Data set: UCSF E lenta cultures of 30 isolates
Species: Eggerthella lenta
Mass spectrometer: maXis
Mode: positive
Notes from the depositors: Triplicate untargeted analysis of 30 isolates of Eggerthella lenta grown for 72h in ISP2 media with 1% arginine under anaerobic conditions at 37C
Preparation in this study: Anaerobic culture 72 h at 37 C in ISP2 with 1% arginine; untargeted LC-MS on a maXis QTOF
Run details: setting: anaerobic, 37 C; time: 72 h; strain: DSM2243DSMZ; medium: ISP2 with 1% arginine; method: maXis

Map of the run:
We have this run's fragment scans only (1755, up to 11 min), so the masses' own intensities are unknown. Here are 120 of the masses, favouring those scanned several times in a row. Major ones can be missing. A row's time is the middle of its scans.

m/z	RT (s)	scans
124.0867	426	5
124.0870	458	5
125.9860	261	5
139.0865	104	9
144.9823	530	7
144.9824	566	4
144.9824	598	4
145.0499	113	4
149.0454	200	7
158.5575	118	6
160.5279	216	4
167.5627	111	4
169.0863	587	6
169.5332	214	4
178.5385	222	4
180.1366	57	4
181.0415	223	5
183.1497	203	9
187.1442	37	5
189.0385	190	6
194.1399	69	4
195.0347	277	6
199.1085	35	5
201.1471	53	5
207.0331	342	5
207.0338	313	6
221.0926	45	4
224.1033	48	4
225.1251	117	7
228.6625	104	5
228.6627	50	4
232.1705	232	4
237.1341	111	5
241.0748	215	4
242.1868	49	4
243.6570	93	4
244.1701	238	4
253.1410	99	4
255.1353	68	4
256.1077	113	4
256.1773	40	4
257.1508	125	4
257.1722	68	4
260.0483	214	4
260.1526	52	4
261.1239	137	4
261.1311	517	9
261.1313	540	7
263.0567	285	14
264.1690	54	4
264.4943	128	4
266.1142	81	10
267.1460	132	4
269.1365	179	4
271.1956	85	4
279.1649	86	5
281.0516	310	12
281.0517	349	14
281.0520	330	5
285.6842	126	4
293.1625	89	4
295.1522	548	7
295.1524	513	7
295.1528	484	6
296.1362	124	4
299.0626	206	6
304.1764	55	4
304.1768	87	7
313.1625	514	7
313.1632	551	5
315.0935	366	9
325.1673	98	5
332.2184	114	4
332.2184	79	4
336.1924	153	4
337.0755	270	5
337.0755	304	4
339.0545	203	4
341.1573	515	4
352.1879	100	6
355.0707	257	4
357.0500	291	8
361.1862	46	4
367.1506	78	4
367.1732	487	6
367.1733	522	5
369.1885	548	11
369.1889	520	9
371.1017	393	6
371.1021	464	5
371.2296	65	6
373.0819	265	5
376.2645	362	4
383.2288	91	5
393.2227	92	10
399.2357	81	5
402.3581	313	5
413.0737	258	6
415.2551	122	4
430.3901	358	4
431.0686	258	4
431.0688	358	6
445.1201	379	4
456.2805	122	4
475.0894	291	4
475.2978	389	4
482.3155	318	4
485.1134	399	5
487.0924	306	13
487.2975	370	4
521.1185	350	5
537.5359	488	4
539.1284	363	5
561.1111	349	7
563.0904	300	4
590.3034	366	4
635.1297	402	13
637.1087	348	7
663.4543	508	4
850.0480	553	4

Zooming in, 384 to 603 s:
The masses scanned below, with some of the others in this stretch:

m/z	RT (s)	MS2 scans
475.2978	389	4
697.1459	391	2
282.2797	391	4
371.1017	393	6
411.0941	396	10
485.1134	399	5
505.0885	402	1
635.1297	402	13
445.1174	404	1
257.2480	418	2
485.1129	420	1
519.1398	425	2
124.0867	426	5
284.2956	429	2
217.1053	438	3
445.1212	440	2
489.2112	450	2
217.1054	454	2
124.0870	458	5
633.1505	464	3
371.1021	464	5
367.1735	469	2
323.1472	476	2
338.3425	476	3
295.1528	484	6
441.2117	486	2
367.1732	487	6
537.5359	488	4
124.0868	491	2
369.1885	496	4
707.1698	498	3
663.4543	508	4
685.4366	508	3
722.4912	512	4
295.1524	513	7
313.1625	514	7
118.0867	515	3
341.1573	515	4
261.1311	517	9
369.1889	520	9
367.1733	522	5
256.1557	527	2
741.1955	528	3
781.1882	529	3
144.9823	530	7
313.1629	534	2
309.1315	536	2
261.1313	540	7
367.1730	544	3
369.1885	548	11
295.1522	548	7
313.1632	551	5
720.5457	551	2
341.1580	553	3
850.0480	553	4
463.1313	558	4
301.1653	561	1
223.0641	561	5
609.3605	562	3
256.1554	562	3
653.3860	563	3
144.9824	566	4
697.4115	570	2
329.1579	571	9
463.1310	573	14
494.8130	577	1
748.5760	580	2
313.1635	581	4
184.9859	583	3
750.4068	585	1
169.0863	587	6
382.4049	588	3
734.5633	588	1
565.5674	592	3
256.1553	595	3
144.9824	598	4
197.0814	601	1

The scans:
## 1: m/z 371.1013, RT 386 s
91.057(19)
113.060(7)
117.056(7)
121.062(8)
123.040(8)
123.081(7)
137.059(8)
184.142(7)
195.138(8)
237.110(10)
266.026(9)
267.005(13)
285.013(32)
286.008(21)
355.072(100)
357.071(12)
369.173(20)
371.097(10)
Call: Likely siloxane background ion.

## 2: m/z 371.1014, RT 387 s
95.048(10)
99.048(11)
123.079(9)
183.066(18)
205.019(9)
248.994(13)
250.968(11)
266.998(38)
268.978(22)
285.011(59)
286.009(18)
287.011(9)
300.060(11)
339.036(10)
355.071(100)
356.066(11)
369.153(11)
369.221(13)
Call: Likely siloxane background ion.

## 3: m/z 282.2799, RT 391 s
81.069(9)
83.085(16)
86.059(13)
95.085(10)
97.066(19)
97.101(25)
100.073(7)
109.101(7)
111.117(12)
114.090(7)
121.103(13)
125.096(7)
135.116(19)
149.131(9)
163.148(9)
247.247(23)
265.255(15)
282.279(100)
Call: Ion formula C18H36NO+; adduct and structure open.

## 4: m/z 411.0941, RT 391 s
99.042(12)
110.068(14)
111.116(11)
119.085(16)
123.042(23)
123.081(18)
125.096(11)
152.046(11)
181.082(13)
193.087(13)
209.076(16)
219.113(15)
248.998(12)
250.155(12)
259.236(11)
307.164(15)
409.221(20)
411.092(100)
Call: Best ion formula, uncertain: C20H15F3N2NaO3+. Another ion of the same compound would help confirm this.

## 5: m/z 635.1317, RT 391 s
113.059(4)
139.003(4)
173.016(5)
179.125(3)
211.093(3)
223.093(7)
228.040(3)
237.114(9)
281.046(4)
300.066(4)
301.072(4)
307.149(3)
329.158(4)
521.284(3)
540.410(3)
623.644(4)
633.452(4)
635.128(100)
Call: Not annotated.

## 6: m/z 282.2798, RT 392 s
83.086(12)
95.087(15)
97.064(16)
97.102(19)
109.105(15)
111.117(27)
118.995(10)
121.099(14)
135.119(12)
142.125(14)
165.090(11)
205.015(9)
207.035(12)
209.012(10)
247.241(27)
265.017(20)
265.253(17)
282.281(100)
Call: Ion formula C18H36NO+; adduct and structure open.

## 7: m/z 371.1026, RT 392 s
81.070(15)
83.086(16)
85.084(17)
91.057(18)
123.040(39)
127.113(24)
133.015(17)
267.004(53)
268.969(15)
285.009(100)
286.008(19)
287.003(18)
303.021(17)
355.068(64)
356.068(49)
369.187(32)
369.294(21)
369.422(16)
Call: Likely siloxane background ion.

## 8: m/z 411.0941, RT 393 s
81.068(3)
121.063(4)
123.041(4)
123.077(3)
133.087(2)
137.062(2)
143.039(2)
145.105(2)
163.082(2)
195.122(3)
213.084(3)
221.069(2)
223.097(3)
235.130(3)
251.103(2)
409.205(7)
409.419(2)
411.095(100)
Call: Best ion formula, uncertain: C20H15F3N2NaO3+. Another ion of the same compound would help confirm this.

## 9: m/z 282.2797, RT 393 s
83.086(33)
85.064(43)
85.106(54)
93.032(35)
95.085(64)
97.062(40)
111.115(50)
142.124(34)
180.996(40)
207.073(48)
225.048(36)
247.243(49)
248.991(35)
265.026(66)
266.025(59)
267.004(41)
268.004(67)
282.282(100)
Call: Best ion formula, uncertain: C18H36NO+. Much of the strong signal is not assigned to this ion.

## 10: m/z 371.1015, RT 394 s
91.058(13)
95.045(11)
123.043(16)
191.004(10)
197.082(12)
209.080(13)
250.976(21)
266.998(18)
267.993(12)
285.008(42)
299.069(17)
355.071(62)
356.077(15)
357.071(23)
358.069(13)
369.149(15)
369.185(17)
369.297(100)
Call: Likely siloxane background ion.

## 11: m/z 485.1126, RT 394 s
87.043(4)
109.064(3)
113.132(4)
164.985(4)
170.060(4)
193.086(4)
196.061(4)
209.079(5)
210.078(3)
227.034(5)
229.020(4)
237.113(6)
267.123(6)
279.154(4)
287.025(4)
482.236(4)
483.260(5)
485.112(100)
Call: Best ion formula, uncertain: C23H21F3N2NaO3S+. Another ion of the same compound would help confirm this.
Peak assignments:
- 87.043 = C4H7O2+
- 196.061 = C7H12F2NOS+
- 485.112 = C23H21F3N2NaO3S+ precursor

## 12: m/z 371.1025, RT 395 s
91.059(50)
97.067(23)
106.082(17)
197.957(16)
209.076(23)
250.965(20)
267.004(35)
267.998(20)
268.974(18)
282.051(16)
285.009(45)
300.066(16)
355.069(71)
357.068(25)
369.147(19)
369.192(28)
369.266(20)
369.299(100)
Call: Likely siloxane background ion.

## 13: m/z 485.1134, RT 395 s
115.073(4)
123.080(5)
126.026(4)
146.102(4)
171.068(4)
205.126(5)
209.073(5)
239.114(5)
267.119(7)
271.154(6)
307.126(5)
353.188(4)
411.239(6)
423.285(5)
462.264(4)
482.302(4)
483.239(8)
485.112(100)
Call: Best ion formula, uncertain: C23H21F3N2NaO3S+. Another ion of the same compound would help confirm this.

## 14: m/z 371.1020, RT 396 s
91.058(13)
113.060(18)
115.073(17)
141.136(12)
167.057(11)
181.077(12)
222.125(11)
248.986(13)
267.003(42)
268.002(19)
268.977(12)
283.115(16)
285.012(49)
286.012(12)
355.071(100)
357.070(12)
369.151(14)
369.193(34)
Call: Likely siloxane background ion.

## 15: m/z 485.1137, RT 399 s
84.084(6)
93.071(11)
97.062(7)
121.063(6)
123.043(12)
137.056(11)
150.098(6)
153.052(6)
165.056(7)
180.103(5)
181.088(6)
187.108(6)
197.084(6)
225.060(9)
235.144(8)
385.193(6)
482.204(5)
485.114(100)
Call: Best ion formula, uncertain: C23H21F3N2NaO3S+. Another ion of the same compound would help confirm this.
Peak assignments:
- 97.062 = C4H10NaO+
- 121.063 = C6H10NaO+
- 123.043 = C7H7O2+
- 187.108 = C8H15N2O3+
- 485.114 = C23H21F3N2NaO3S+ precursor

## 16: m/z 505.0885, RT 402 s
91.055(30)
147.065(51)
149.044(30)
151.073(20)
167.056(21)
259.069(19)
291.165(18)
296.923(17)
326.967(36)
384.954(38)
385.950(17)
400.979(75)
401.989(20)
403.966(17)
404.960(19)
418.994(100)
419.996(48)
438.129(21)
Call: Low-mass fragments fit 91.055 C7H7+. Commonly read as 91.055 (benzyl or tropylium), though other structures fit.

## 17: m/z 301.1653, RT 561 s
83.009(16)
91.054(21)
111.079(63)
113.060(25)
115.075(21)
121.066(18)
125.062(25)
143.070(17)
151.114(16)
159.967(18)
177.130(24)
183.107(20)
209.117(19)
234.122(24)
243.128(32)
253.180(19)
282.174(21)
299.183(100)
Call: Low-mass fragments fit 121.066 C8H9O+, 91.054 C7H7+. Commonly read as 91.054 (benzyl or tropylium), though other structures fit.

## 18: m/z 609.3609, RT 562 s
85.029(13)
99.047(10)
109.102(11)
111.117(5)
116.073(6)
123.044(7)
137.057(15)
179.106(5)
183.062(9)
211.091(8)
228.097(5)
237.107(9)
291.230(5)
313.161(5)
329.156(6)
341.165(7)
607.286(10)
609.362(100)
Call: Best ion formula, uncertain: C31H54NaO10+. This scan alone may not settle the call.
Peak assignments:
- 85.029 = C4H5O2+
- 109.102 = C8H13+
- 111.117 = C8H15+
- 123.044 = C7H7O2+
- 137.057 = C6H10NaO2+
- 179.106 = C11H15O2+
- 183.062 = C7H12NaO4+
- 291.230 = C17H32NaO2+
- 313.161 = C23H21O+
- 329.156 = C14H26NaO7+
- 609.362 = C31H54NaO10+ precursor

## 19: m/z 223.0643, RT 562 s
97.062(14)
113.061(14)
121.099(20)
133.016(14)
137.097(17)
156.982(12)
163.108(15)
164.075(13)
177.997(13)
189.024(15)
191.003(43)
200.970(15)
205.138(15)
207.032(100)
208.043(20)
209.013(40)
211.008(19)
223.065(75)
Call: Low-mass fragments fit 113.061 C6H9O2+.

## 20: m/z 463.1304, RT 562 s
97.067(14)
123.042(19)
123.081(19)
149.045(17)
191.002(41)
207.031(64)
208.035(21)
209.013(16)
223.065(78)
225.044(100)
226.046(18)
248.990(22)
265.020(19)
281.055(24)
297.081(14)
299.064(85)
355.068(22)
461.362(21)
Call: Low-mass fragments fit 123.081 C8H11O+. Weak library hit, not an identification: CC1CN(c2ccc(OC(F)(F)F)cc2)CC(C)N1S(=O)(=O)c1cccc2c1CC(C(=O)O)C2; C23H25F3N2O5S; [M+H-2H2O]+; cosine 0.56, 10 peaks.

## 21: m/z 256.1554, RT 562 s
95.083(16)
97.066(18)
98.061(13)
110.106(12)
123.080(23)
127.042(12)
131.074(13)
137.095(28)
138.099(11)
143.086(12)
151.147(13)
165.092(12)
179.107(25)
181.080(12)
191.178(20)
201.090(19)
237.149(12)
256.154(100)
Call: Best ion formula, uncertain: C13H22NO4+.

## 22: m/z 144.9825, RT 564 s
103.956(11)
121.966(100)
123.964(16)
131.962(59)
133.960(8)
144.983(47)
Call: Likely inorganic or metal-containing ion.

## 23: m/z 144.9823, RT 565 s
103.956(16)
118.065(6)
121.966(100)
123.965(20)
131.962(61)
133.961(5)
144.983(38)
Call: Likely inorganic or metal-containing ion.

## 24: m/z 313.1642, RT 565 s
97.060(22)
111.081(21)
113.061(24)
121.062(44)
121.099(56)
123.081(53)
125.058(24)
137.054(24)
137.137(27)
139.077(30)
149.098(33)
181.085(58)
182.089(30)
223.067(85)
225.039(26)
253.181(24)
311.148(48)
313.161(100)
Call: Low-mass fragments fit 113.061 C6H9O2+, 111.081 C7H11O+.

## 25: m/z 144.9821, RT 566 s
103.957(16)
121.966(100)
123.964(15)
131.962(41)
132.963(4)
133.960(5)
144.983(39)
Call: Likely inorganic or metal-containing ion.

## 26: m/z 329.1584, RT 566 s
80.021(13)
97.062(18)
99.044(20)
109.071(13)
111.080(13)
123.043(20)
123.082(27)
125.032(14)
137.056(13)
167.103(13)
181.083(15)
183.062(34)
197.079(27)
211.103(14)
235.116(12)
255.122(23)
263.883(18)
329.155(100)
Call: Best ion formula, uncertain: C14H26NaO7+. Another ion of the same compound would help confirm this.

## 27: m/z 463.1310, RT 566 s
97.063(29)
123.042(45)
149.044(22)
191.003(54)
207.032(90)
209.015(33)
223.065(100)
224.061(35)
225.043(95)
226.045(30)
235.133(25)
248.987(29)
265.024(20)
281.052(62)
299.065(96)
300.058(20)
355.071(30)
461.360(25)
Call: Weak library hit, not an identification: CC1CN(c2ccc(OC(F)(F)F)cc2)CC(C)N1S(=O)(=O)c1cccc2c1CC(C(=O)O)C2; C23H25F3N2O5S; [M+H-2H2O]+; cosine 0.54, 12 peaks.

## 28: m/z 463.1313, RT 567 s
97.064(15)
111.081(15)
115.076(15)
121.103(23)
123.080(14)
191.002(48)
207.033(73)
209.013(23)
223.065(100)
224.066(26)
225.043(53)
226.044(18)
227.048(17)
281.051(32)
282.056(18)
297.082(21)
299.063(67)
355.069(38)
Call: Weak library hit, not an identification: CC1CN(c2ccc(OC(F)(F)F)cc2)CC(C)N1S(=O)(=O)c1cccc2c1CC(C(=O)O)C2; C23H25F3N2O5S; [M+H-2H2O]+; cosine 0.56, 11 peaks.

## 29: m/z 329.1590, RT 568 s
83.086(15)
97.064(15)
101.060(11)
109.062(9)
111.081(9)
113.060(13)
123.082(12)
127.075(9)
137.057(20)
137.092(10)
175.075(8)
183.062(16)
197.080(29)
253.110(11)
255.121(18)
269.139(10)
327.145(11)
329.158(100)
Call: Best ion formula, uncertain: C15H22N4NaO3+.
Peak assignments:
- 83.086 = C6H11+
- 101.060 = C5H9O2+
- 109.062 = C5H10NaO+
- 111.081 = C7H11O+
- 113.060 = C6H9O2+
- 123.082 = C8H11O+
- 127.075 = C7H11O2+
- 137.057 = C6H10NaO2+
- 137.092 = C4H13N2O3+
- 175.075 = C11H11O2+
- 197.080 = C9H10N4Na+
- 255.121 = C12H16N4NaO+ loss of C3H6O2
- 269.139 = C13H18N4NaO+ loss of C2H4O2
- 329.158 = C15H22N4NaO3+ precursor

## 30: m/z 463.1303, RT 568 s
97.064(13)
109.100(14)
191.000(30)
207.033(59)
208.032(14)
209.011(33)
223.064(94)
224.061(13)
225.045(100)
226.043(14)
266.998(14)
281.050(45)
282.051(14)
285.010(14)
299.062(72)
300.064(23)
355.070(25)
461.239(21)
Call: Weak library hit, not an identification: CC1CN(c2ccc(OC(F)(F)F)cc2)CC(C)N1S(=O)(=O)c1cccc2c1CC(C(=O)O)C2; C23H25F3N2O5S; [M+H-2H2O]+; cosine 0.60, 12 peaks.

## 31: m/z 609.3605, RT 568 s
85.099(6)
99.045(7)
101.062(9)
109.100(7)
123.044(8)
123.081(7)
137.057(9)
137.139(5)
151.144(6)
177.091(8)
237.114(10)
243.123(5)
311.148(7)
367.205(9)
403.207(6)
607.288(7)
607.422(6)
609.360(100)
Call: Best ion formula, uncertain: C31H54NaO10+. This scan alone may not settle the call.

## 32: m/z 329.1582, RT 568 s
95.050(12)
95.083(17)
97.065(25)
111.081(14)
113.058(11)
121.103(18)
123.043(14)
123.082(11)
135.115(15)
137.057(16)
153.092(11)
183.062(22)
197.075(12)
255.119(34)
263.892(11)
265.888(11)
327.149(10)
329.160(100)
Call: Best ion formula, uncertain: C14H26NaO7+. Another ion of the same compound would help confirm this.

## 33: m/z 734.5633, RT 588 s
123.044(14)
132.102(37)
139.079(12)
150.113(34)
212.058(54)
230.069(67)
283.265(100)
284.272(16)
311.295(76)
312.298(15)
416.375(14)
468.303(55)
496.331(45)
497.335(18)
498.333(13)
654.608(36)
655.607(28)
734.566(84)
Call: Losses from the precursor: SO3 to 654.608. Low-mass fragments fit 150.113 C6H16NO3+, 132.102 C6H14NO2+.

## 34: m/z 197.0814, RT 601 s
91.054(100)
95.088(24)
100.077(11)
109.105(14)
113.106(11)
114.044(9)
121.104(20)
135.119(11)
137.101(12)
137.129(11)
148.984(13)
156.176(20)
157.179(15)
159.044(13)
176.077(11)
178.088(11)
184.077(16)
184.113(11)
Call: Best ion formula, uncertain: C10H13O4+. Much of the strong signal is not assigned to this ion.

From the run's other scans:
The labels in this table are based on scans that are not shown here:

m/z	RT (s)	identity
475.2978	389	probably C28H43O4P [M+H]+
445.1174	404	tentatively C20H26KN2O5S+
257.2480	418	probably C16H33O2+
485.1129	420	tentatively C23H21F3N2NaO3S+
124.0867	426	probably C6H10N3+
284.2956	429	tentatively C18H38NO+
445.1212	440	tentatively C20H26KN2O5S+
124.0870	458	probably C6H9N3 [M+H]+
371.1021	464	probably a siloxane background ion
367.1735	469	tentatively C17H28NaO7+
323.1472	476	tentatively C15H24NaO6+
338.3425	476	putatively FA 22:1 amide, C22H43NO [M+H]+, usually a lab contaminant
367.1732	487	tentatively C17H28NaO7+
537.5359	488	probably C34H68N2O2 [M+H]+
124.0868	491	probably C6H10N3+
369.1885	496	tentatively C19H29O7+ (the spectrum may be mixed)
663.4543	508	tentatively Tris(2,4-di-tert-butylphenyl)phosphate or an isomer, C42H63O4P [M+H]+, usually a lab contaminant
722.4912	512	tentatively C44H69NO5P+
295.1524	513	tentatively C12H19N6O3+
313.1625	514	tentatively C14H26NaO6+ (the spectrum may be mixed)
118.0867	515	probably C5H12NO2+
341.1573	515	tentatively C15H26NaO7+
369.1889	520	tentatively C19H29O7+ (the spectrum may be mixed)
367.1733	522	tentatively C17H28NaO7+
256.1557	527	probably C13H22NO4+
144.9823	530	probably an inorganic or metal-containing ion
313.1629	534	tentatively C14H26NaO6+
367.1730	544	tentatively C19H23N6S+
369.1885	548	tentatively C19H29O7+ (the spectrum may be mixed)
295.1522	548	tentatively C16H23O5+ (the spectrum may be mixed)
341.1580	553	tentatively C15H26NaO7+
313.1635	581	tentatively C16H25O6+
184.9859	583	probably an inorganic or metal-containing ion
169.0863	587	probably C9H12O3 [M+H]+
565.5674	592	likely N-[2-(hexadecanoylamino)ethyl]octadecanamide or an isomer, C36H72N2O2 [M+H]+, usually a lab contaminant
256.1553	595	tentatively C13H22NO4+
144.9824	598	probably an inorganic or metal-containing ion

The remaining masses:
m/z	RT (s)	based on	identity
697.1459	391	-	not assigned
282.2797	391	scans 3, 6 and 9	probably C18H36NO+
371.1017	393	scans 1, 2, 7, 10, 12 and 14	probably a siloxane background ion
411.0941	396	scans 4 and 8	tentatively C20H15F3N2NaO3+
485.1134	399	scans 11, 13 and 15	tentatively C23H21F3N2NaO3S+
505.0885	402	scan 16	not assigned
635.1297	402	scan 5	not assigned
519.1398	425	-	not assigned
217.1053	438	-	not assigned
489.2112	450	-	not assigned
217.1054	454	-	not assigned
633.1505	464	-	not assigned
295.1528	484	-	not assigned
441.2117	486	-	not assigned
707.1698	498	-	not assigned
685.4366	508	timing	probably [M+Na]+ of the molecule that gives 663.4543 (tentatively Tris(2,4-di-tert-butylphenyl)phosphate or an isomer), usually a lab contaminant
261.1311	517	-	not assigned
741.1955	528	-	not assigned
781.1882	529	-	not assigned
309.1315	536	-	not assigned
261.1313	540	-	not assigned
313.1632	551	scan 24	not assigned
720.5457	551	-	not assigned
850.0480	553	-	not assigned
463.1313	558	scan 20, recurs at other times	not assigned (perhaps background, or a peak's tail)
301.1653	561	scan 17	not assigned
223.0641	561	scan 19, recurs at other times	not assigned (perhaps background, or a peak's tail)
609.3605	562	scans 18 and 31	tentatively C31H54NaO10+
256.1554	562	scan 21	tentatively C13H22NO4+
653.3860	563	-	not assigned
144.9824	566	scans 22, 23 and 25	probably an inorganic or metal-containing ion
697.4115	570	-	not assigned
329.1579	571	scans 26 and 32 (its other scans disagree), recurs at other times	tentatively C14H26NaO7+ (perhaps background, or a peak's tail)
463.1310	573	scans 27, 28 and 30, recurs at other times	not assigned (perhaps background, or a peak's tail)
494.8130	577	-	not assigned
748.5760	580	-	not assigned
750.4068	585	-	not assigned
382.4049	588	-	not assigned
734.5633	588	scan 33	not assigned
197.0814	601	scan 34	tentatively C10H13O4+ (the spectrum may be mixed)

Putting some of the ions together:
- At 508 s, 2 masses probably come from one molecule, tentatively Tris(2,4-di-tert-butylphenyl)phosphate or an isomer (C42H63O4P), usually a lab contaminant: 663.4543 [M+H]+ and 685.4366 [M+Na]+.